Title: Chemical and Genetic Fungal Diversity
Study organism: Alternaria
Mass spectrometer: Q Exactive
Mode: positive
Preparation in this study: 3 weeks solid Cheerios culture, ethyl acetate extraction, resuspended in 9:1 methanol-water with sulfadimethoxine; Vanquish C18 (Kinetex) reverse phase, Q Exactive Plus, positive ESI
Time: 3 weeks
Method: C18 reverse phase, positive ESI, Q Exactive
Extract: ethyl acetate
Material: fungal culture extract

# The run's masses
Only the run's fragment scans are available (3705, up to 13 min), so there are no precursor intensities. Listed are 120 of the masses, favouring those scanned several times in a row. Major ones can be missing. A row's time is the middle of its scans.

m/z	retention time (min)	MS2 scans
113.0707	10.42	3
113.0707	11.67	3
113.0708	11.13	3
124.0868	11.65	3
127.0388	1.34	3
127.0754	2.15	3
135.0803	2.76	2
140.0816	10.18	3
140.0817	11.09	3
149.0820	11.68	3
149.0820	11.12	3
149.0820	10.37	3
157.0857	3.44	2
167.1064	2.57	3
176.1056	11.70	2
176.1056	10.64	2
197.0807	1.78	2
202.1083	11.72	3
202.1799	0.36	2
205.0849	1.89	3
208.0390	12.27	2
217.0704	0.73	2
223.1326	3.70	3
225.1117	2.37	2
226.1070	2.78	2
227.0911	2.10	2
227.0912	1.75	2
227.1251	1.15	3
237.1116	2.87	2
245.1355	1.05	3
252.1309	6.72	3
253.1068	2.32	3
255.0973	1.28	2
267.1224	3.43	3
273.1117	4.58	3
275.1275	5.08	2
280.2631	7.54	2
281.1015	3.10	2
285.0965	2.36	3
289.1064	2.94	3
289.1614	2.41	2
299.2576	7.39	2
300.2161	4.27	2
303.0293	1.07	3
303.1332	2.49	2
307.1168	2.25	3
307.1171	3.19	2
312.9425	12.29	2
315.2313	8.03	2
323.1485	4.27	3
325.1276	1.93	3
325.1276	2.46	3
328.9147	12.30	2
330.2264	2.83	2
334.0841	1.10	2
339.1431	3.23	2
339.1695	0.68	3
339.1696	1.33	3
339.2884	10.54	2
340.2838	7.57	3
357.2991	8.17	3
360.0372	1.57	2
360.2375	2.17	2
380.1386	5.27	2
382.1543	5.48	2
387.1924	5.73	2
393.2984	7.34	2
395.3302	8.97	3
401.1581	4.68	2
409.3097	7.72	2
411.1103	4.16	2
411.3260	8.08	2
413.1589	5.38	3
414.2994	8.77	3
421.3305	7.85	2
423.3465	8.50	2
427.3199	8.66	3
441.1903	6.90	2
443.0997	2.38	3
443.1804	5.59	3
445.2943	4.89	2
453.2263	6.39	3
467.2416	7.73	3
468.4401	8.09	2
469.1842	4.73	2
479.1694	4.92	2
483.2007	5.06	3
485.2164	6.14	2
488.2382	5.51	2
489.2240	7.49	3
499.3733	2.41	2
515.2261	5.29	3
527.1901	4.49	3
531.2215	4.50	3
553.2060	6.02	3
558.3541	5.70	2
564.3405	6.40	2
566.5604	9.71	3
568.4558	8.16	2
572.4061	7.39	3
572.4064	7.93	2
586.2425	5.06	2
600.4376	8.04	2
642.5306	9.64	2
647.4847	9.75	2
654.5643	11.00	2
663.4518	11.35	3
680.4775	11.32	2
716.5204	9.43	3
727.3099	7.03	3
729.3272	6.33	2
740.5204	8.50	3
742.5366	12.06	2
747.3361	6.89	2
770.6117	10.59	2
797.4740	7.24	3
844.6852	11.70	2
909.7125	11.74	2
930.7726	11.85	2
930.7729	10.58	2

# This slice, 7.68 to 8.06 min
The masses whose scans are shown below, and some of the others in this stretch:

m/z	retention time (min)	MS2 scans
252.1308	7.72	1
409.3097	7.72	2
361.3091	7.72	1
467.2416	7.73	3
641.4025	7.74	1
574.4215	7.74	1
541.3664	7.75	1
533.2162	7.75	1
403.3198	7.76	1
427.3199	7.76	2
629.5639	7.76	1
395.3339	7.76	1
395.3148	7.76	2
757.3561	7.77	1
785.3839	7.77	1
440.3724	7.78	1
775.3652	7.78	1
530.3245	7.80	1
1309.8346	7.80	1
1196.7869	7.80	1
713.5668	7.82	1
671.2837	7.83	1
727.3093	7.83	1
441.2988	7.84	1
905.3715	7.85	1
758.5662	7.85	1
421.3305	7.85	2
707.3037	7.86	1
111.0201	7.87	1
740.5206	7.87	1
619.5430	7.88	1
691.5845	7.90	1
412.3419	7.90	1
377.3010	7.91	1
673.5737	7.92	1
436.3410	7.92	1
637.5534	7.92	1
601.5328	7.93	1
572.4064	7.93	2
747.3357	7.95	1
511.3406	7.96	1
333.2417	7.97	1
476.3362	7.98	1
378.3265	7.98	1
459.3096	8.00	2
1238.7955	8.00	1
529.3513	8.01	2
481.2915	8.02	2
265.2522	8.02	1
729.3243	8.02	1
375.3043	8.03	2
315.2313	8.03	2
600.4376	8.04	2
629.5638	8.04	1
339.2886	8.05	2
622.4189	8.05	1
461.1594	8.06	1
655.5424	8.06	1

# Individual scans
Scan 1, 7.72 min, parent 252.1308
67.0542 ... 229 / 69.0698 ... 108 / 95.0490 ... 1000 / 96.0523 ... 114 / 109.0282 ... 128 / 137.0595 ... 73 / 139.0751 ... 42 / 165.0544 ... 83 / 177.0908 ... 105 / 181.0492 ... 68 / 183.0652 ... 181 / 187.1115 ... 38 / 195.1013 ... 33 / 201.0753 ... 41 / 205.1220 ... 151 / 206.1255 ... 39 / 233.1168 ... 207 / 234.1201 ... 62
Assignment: Small ions: 95.0490 C6H7O+, 69.0698 C5H9+, 67.0542 C5H7+.

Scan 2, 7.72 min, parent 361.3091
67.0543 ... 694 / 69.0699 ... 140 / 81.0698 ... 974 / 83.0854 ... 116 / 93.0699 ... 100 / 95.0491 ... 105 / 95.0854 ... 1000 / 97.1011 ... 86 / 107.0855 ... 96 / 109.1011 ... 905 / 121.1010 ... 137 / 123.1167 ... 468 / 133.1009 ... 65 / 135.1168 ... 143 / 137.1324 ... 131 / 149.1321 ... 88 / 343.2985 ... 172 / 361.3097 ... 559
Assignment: The ion is C24H41O2+.
Assigned peaks: 67.0543 C5H7+; 69.0699 C5H9+; 81.0698 C6H9+; 83.0854 C6H11+; 93.0699 C7H9+; 95.0491 C6H7O+; 95.0854 C7H11+; 97.1011 C7H13+; 107.0855 C8H11+; 109.1011 C8H13+; 121.1010 C9H13+; 123.1167 C9H15+; 133.1009 C10H13+; 135.1168 C10H15+; 137.1324 C10H17+; 149.1321 C11H17+; 343.2985 C24H39O+ loss of H2O; 361.3097 C24H41O2+ (precursor)

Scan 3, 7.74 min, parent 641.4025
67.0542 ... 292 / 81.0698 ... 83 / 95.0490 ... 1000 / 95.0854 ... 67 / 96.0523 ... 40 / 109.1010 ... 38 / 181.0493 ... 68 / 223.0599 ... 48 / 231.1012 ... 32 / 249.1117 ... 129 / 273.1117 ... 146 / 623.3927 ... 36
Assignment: Tentative composition C38H57O8+.
Assigned peaks: 67.0542 C5H7+; 81.0698 C6H9+; 95.0490 C6H7O+; 95.0854 C7H11+; 181.0493 C9H9O4+; 223.0599 C11H11O5+; 249.1117 C14H17O4+; 273.1117 C16H17O4+

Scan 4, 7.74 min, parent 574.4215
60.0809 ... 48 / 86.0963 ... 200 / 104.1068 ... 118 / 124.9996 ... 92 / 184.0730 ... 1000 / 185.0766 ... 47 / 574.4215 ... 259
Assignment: Likely the lipid LPC 23:1 or its isomer PC O-23:1 (C31H62NO7P, [M+H-H2O]+).
Assigned peaks: 60.0809 C3H10N+; 86.0963 C5H12N+; 104.1068 C5H14NO+; 124.9996 C2H6O4P+; 184.0730 C5H15NO4P+; 574.4215 C31H61NO6P+ (precursor)

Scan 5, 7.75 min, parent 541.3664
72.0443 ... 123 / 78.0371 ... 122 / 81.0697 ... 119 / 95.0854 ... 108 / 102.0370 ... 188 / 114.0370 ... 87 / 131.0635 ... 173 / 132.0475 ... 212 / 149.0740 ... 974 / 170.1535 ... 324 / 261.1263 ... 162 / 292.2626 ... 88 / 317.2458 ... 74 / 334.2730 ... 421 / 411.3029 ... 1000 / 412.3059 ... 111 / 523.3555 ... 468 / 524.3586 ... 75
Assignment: C29H53N2O5S+; most likely C29H52N2O5S as [M+H]+. No structure assigned. Class: Fatty Acyls.
Assigned peaks: 72.0443 C3H6NO+; 78.0371 C2H8NS+; 81.0697 C6H9+; 95.0854 C7H11+; 102.0370 C4H8NS+; 114.0370 C5H8NS+; 131.0635 C5H11N2S+; 132.0475 C5H10NOS+; 149.0740 C5H13N2OS+; 170.1535 C10H20NO+; 292.2626 C19H34NO+; 334.2730 C21H36NO2+; 411.3029 C23H43N2O2S+; 523.3555 C29H51N2O4S+ loss of H2O
Ranked candidates for C29H52N2O5S [M+H]+: CCCCCC=CCC=CCCCCCCCC(=O)SCCNC(=O)CCNC(=O)C(O)C(C)(C)CO (in silico) 0.21; none of these 0.79

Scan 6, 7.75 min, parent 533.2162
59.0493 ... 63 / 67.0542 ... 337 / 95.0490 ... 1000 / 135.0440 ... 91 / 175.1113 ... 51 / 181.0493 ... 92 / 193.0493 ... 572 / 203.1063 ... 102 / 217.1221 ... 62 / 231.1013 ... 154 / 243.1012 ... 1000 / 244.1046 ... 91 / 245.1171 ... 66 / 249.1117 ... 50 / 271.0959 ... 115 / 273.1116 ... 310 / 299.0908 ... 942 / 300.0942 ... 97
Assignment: Tentative composition C31H33O8+.
Assigned peaks: 59.0493 C3H7O+; 67.0542 C5H7+; 95.0490 C6H7O+; 135.0440 C8H7O2+; 175.1113 C12H15O+; 181.0493 C9H9O4+; 193.0493 C10H9O4+; 203.1063 C13H15O2+; 217.1221 C14H17O2+; 231.1013 C14H15O3+; 243.1012 C15H15O3+; 245.1171 C15H17O3+; 249.1117 C14H17O4+; 271.0959 C16H15O4+; 273.1116 C16H17O4+; 299.0908 C17H15O5+

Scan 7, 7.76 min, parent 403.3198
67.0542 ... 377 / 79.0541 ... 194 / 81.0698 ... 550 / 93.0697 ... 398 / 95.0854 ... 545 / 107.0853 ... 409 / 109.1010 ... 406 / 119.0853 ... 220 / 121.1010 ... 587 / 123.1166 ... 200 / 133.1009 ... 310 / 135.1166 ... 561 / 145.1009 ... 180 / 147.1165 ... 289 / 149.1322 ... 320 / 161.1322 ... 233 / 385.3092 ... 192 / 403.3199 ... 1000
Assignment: The ion is C26H43O3+.
Assigned peaks: 67.0542 C5H7+; 79.0541 C6H7+; 81.0698 C6H9+; 93.0697 C7H9+; 95.0854 C7H11+; 107.0853 C8H11+; 109.1010 C8H13+; 119.0853 C9H11+; 121.1010 C9H13+; 123.1166 C9H15+; 133.1009 C10H13+; 135.1166 C10H15+; 145.1009 C11H13+; 147.1165 C11H15+; 149.1322 C11H17+; 161.1322 C12H17+; 385.3092 C26H41O2+ loss of H2O; 403.3199 C26H43O3+ (precursor)

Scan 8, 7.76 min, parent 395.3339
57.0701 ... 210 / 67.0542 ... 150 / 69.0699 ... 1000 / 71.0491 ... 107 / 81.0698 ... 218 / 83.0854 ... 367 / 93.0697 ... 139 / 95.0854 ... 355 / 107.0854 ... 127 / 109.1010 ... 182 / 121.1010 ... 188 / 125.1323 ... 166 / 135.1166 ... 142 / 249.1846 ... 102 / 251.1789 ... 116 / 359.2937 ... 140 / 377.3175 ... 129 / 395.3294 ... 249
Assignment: Candidate ion formulas, none certain: C25H47OS+, score 0.15. Small ions: 135.1166 C10H15+, 125.1323 C9H17+, 121.1010 C9H13+, 109.1010 C8H13+, 107.0854 C8H11+, 95.0854 C7H11+, 93.0697 C7H9+, 83.0854 C6H11+, 81.0698 C6H9+, 71.0491 C4H7O+, 69.0699 C5H9+, 67.0542 C5H7+, 57.0701 C4H9+.

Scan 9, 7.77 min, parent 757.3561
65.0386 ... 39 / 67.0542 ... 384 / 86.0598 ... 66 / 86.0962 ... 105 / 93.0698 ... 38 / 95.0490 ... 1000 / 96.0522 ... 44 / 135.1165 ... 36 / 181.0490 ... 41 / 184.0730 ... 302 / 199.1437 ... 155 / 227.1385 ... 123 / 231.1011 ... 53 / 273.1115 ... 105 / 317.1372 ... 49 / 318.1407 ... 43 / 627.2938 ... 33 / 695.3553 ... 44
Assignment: Small ions: 95.0490 C6H7O+, 86.0962 C5H12N+, 86.0598 C4H8NO+, 67.0542 C5H7+.

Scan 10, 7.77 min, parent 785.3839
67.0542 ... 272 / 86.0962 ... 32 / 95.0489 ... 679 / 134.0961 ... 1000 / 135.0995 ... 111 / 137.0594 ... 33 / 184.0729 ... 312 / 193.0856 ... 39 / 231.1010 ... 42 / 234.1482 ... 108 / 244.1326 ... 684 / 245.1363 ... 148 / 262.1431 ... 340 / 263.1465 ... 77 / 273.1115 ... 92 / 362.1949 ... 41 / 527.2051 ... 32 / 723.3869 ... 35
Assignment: Small ions: 134.0961 C9H12N+, 95.0489 C6H7O+, 67.0542 C5H7+.

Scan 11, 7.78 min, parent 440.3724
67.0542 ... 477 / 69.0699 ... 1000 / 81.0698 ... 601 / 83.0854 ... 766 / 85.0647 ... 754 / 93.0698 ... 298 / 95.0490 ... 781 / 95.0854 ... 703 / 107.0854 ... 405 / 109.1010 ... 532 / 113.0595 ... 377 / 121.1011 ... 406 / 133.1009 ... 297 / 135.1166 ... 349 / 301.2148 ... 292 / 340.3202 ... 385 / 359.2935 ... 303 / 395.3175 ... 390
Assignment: The ion is C26H50NO4+.
Assigned peaks: 67.0542 C5H7+; 69.0699 C5H9+; 81.0698 C6H9+; 83.0854 C6H11+; 85.0647 C5H9O+; 93.0698 C7H9+; 95.0490 C6H7O+; 95.0854 C7H11+; 107.0854 C8H11+; 109.1010 C8H13+; 113.0595 C6H9O2+; 121.1011 C9H13+; 133.1009 C10H13+; 135.1166 C10H15+; 340.3202 C21H42NO2+; 359.2935 C24H39O2+

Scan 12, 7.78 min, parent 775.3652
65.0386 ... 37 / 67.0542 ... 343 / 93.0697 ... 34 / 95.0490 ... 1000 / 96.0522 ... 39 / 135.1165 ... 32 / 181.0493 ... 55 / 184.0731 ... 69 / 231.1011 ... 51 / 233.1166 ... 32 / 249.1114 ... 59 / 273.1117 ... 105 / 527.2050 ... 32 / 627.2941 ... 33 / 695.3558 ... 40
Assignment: Small ions: 95.0490 C6H7O+, 67.0542 C5H7+.

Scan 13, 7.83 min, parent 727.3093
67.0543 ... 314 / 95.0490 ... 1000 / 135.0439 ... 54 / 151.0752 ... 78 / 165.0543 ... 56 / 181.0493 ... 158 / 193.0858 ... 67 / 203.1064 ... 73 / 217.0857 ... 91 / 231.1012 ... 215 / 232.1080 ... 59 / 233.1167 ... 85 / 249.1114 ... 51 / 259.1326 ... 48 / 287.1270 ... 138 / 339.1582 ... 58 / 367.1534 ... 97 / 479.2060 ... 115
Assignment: Tentative composition C42H47O11+.
Assigned peaks: 67.0543 C5H7+; 95.0490 C6H7O+; 135.0439 C8H7O2+; 151.0752 C9H11O2+; 165.0543 C9H9O3+; 181.0493 C9H9O4+; 193.0858 C11H13O3+; 203.1064 C13H15O2+; 217.0857 C13H13O3+; 231.1012 C14H15O3+; 233.1167 C14H17O3+; 249.1114 C14H17O4+; 259.1326 C16H19O3+; 287.1270 C17H19O4+; 339.1582 C21H23O4+; 367.1534 C22H23O5+; 479.2060 C28H31O7+

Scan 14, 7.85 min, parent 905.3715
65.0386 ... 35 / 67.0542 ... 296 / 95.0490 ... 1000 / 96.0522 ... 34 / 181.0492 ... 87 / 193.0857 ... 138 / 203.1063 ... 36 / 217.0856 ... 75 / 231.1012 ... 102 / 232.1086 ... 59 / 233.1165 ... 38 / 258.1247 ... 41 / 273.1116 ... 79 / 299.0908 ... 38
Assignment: Small ions: 95.0490 C6H7O+, 67.0542 C5H7+.

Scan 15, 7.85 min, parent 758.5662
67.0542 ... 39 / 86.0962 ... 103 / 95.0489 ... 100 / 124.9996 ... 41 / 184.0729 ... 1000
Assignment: phosphatidylcholine; PC 34:2; C42H80NO8P; [M+H]+. Sum composition; the individual chains are not resolved.
Assigned peaks: 86.0962 C5H12N+; 95.0489 C6H7O+; 124.9996 C2H6O4P+; 184.0729 C5H15NO4P+

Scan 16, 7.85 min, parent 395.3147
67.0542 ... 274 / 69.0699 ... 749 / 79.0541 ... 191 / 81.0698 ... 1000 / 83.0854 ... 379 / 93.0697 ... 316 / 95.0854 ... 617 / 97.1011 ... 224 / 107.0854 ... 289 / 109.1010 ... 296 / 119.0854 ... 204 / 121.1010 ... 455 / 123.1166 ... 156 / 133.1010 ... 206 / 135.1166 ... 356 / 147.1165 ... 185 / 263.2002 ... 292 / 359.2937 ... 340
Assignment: Level 3: related to FA 20:3, with +C4H8O2 (+88.0524 Da). Formula C24H42O4, [M+H]+. The formula is firmer than the structure.
Assigned peaks: 67.0542 C5H7+; 69.0699 C5H9+; 79.0541 C6H7+; 81.0698 C6H9+; 83.0854 C6H11+; 93.0697 C7H9+; 95.0854 C7H11+; 97.1011 C7H13+; 107.0854 C8H11+; 109.1010 C8H13+; 119.0854 C9H11+; 121.1010 C9H13+; 123.1166 C9H15+; 133.1010 C10H13+; 135.1166 C10H15+; 147.1165 C11H15+; 263.2002 C17H27O2+; 359.2937 C24H39O2+ loss of 2 H2O

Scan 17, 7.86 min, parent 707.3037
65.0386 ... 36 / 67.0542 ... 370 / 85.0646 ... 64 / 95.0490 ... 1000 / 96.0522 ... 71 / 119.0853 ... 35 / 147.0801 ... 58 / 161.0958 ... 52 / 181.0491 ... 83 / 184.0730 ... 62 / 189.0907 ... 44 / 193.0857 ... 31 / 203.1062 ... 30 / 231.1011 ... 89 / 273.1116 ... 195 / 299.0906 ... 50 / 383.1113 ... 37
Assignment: Candidate ion formulas, none certain: C39H47O12+, score 0.18. Small ions: 95.0490 C6H7O+, 85.0646 C5H9O+, 67.0542 C5H7+.

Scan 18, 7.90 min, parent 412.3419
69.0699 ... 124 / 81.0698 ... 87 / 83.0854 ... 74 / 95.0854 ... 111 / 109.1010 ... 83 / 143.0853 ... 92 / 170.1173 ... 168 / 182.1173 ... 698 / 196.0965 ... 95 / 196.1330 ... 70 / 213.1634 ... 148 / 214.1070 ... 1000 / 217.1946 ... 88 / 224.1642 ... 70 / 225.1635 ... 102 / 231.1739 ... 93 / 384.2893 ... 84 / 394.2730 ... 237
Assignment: Candidate ion formulas, none certain: C24H46NO4+, score 0.55. Under C24H46NO4+: peaks explained: 225.1635 C17H21+, 224.1642 C13H22NO2+, 217.1946 C16H25+, 214.1070 C10H16NO4+, 213.1634 C16H21+, 196.1330 C11H18NO2+, 196.0965 C10H14NO3+, 182.1173 C10H16NO2+, 170.1173 C9H16NO2+, 143.0853 C11H11+, 109.1010 C8H13+, 95.0854 C7H11+, 83.0854 C6H11+, 81.0698 C6H9+, 69.0699 C5H9+.

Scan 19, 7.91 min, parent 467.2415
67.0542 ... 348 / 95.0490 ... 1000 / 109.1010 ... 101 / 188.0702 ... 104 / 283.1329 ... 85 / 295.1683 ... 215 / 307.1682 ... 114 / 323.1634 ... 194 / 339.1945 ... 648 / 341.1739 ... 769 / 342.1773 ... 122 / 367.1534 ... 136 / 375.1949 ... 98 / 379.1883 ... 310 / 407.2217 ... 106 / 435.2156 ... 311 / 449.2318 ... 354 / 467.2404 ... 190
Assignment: Tentative composition C28H35O6+.
Assigned peaks: 67.0542 C5H7+; 95.0490 C6H7O+; 109.1010 C8H13+; 283.1329 C18H19O3+; 295.1683 C20H23O2+; 307.1682 C21H23O2+; 323.1634 C21H23O3+; 339.1945 C22H27O3+; 341.1739 C21H25O4+; 367.1534 C22H23O5+; 375.1949 C25H27O3+ loss of C3H8O3; 407.2217 C26H31O4+ loss of C2H4O2; 435.2156 C27H31O5+ loss of CH4O; 449.2318 C28H33O5+ loss of H2O; 467.2404 C28H35O6+ (precursor)

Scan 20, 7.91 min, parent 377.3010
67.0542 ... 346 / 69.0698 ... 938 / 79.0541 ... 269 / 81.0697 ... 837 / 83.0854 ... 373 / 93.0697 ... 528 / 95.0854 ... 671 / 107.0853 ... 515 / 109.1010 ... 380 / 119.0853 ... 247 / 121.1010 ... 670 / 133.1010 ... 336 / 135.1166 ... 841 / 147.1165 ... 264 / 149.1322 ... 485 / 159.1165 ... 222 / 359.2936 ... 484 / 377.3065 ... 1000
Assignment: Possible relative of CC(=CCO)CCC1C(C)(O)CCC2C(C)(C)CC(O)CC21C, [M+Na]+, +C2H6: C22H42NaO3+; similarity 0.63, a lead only. Candidate ion formulas, none certain: C19H41N2O5+, score 0.79. If right, neutral C19H40N2O5, [M+H]+. Under C19H41N2O5+: peaks explained: 159.1165 C12H15+, 149.1322 C11H17+, 147.1165 C11H15+, 135.1166 C10H15+, 133.1010 C10H13+, 121.1010 C9H13+, 119.0853 C9H11+, 109.1010 C8H13+, 107.0853 C8H11+, 95.0854 C7H11+, 93.0697 C7H9+, 83.0854 C6H11+, 81.0697 C6H9+, 79.0541 C6H7+, 69.0698 C5H9+, 67.0542 C5H7+.

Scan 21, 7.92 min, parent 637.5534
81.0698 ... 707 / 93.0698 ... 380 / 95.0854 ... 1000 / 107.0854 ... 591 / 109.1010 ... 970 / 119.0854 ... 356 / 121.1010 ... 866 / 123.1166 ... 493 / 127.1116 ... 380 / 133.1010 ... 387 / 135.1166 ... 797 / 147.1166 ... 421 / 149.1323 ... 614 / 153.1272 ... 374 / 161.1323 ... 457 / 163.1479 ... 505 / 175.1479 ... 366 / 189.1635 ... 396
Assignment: Best formula C43H72O3 as [M+H]+; not identified further.
Assigned peaks: 81.0698 C6H9+; 93.0698 C7H9+; 95.0854 C7H11+; 107.0854 C8H11+; 109.1010 C8H13+; 119.0854 C9H11+; 121.1010 C9H13+; 123.1166 C9H15+; 127.1116 C8H15O+; 133.1010 C10H13+; 135.1166 C10H15+; 147.1166 C11H15+; 149.1323 C11H17+; 153.1272 C10H17O+; 161.1323 C12H17+; 163.1479 C12H19+; 175.1479 C13H19+; 189.1635 C14H21+

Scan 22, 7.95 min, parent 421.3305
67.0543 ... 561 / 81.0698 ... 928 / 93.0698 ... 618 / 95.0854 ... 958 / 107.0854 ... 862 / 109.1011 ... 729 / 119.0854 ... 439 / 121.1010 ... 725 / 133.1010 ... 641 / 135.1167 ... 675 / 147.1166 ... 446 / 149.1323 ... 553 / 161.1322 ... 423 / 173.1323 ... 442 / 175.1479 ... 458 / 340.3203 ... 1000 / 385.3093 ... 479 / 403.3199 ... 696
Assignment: C26H45O4+; most likely C26H44O4 as [M+H]+. No structure assigned.
Assigned peaks: 67.0543 C5H7+; 81.0698 C6H9+; 93.0698 C7H9+; 95.0854 C7H11+; 107.0854 C8H11+; 109.1011 C8H13+; 119.0854 C9H11+; 121.1010 C9H13+; 133.1010 C10H13+; 135.1167 C10H15+; 147.1166 C11H15+; 149.1323 C11H17+; 161.1322 C12H17+; 173.1323 C13H17+; 175.1479 C13H19+; 385.3093 C26H41O2+ loss of 2 H2O; 403.3199 C26H43O3+ loss of H2O

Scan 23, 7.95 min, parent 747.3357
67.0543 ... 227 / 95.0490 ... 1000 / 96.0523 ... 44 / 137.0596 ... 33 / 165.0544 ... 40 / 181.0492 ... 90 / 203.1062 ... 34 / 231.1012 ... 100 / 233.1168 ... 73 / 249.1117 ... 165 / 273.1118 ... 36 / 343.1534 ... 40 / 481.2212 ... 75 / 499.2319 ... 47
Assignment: Tentative composition C42H51O12+.
Assigned peaks: 67.0543 C5H7+; 95.0490 C6H7O+; 165.0544 C9H9O3+; 181.0492 C9H9O4+; 231.1012 C14H15O3+; 233.1168 C14H17O3+; 249.1117 C14H17O4+; 481.2212 C28H33O7+; 499.2319 C28H35O8+

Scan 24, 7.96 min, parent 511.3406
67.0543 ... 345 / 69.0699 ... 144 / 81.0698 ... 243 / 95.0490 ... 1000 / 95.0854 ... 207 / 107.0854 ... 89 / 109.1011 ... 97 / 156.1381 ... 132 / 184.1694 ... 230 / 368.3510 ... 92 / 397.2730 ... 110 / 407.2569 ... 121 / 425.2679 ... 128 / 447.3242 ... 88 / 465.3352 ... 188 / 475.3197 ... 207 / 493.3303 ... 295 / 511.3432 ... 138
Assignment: The ion is C32H47O5+.
Assigned peaks: 67.0543 C5H7+; 69.0699 C5H9+; 81.0698 C6H9+; 95.0490 C6H7O+; 95.0854 C7H11+; 107.0854 C8H11+; 109.1011 C8H13+; 397.2730 C26H37O3+; 407.2569 C27H35O3+; 425.2679 C27H37O4+ loss of C5H10O; 447.3242 C31H43O2+ loss of CH2O2 + H2O; 465.3352 C31H45O3+ loss of CH2O2; 475.3197 C32H43O3+ loss of 2 H2O; 493.3303 C32H45O4+ loss of H2O; 511.3432 C32H47O5+ (precursor)

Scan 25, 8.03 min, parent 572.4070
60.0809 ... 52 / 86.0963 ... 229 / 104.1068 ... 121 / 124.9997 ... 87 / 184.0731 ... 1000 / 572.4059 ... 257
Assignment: A weak lead: LPC 23:2 or its isomer PC O-23:2, C31H60NO7P, [M+H-H2O]+.
Assigned peaks: 60.0809 C3H10N+; 86.0963 C5H12N+; 104.1068 C5H14NO+; 124.9997 C2H6O4P+; 184.0731 C5H15NO4P+; 572.4059 C31H59NO6P+ (precursor)

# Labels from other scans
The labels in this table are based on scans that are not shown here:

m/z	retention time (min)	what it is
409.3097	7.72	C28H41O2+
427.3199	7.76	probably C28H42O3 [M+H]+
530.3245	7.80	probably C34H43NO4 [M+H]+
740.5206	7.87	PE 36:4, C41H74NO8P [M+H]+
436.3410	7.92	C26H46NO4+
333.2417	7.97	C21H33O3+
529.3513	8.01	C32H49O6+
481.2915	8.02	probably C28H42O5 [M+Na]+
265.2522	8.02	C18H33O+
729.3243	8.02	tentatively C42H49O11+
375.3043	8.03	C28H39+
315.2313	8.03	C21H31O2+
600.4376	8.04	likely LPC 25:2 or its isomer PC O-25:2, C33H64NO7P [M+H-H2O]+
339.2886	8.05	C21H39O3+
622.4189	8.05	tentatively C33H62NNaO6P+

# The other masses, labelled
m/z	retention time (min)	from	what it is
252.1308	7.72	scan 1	no label
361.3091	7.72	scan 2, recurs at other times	C24H41O2+ (perhaps background, or a peak's tail)
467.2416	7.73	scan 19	tentatively C28H35O6+
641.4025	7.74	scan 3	tentatively C38H57O8+
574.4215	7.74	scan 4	likely LPC 23:1 or its isomer PC O-23:1, C31H62NO7P [M+H-H2O]+
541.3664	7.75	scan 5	probably C29H52N2O5S [M+H]+
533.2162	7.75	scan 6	tentatively C31H33O8+
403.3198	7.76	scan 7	C26H43O3+
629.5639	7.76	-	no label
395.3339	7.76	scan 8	no label
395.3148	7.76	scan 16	probably C24H42O4 [M+H]+
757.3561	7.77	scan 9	no label
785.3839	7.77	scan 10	no label
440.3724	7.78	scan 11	C26H50NO4+
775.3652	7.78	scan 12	no label
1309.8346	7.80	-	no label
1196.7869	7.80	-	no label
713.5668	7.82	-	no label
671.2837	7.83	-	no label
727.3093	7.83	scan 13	tentatively C42H47O11+
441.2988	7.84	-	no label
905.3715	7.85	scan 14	no label
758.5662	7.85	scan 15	PC 34:2, C42H80NO8P [M+H]+
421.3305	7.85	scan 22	probably C26H44O4 [M+H]+
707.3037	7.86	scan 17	no label
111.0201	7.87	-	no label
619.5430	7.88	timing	probably [M+H-H2O]+ of the molecule that gives 637.5534 (C43H72O3)
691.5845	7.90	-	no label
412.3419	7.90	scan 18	no label
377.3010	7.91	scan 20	no label
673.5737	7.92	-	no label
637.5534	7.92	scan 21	probably C43H72O3 [M+H]+
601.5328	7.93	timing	probably [M+H-2H2O]+ of the molecule that gives 637.5534 (C43H72O3)
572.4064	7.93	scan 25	tentatively LPC 23:2 or its isomer PC O-23:2, C31H60NO7P [M+H-H2O]+
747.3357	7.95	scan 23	tentatively C42H51O12+
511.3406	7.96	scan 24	C32H47O5+
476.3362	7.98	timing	probably [M+NH4]+ of the molecule that gives 481.2915 (C28H42O5)
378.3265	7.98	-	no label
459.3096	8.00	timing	probably [M+H]+ of the molecule that gives 481.2915 (C28H42O5)
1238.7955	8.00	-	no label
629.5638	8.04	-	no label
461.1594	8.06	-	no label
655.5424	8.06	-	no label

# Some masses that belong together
- At 7.92 min, 3 masses probably come from one molecule, C43H72O3: 637.5534 [M+H]+, 619.5430 [M+H-H2O]+ and 601.5328 [M+H-2H2O]+.
- At 8.02 min, 3 masses probably come from one molecule, C28H42O5: 481.2915 [M+Na]+, 459.3096 [M+H]+ and 476.3362 [M+NH4]+.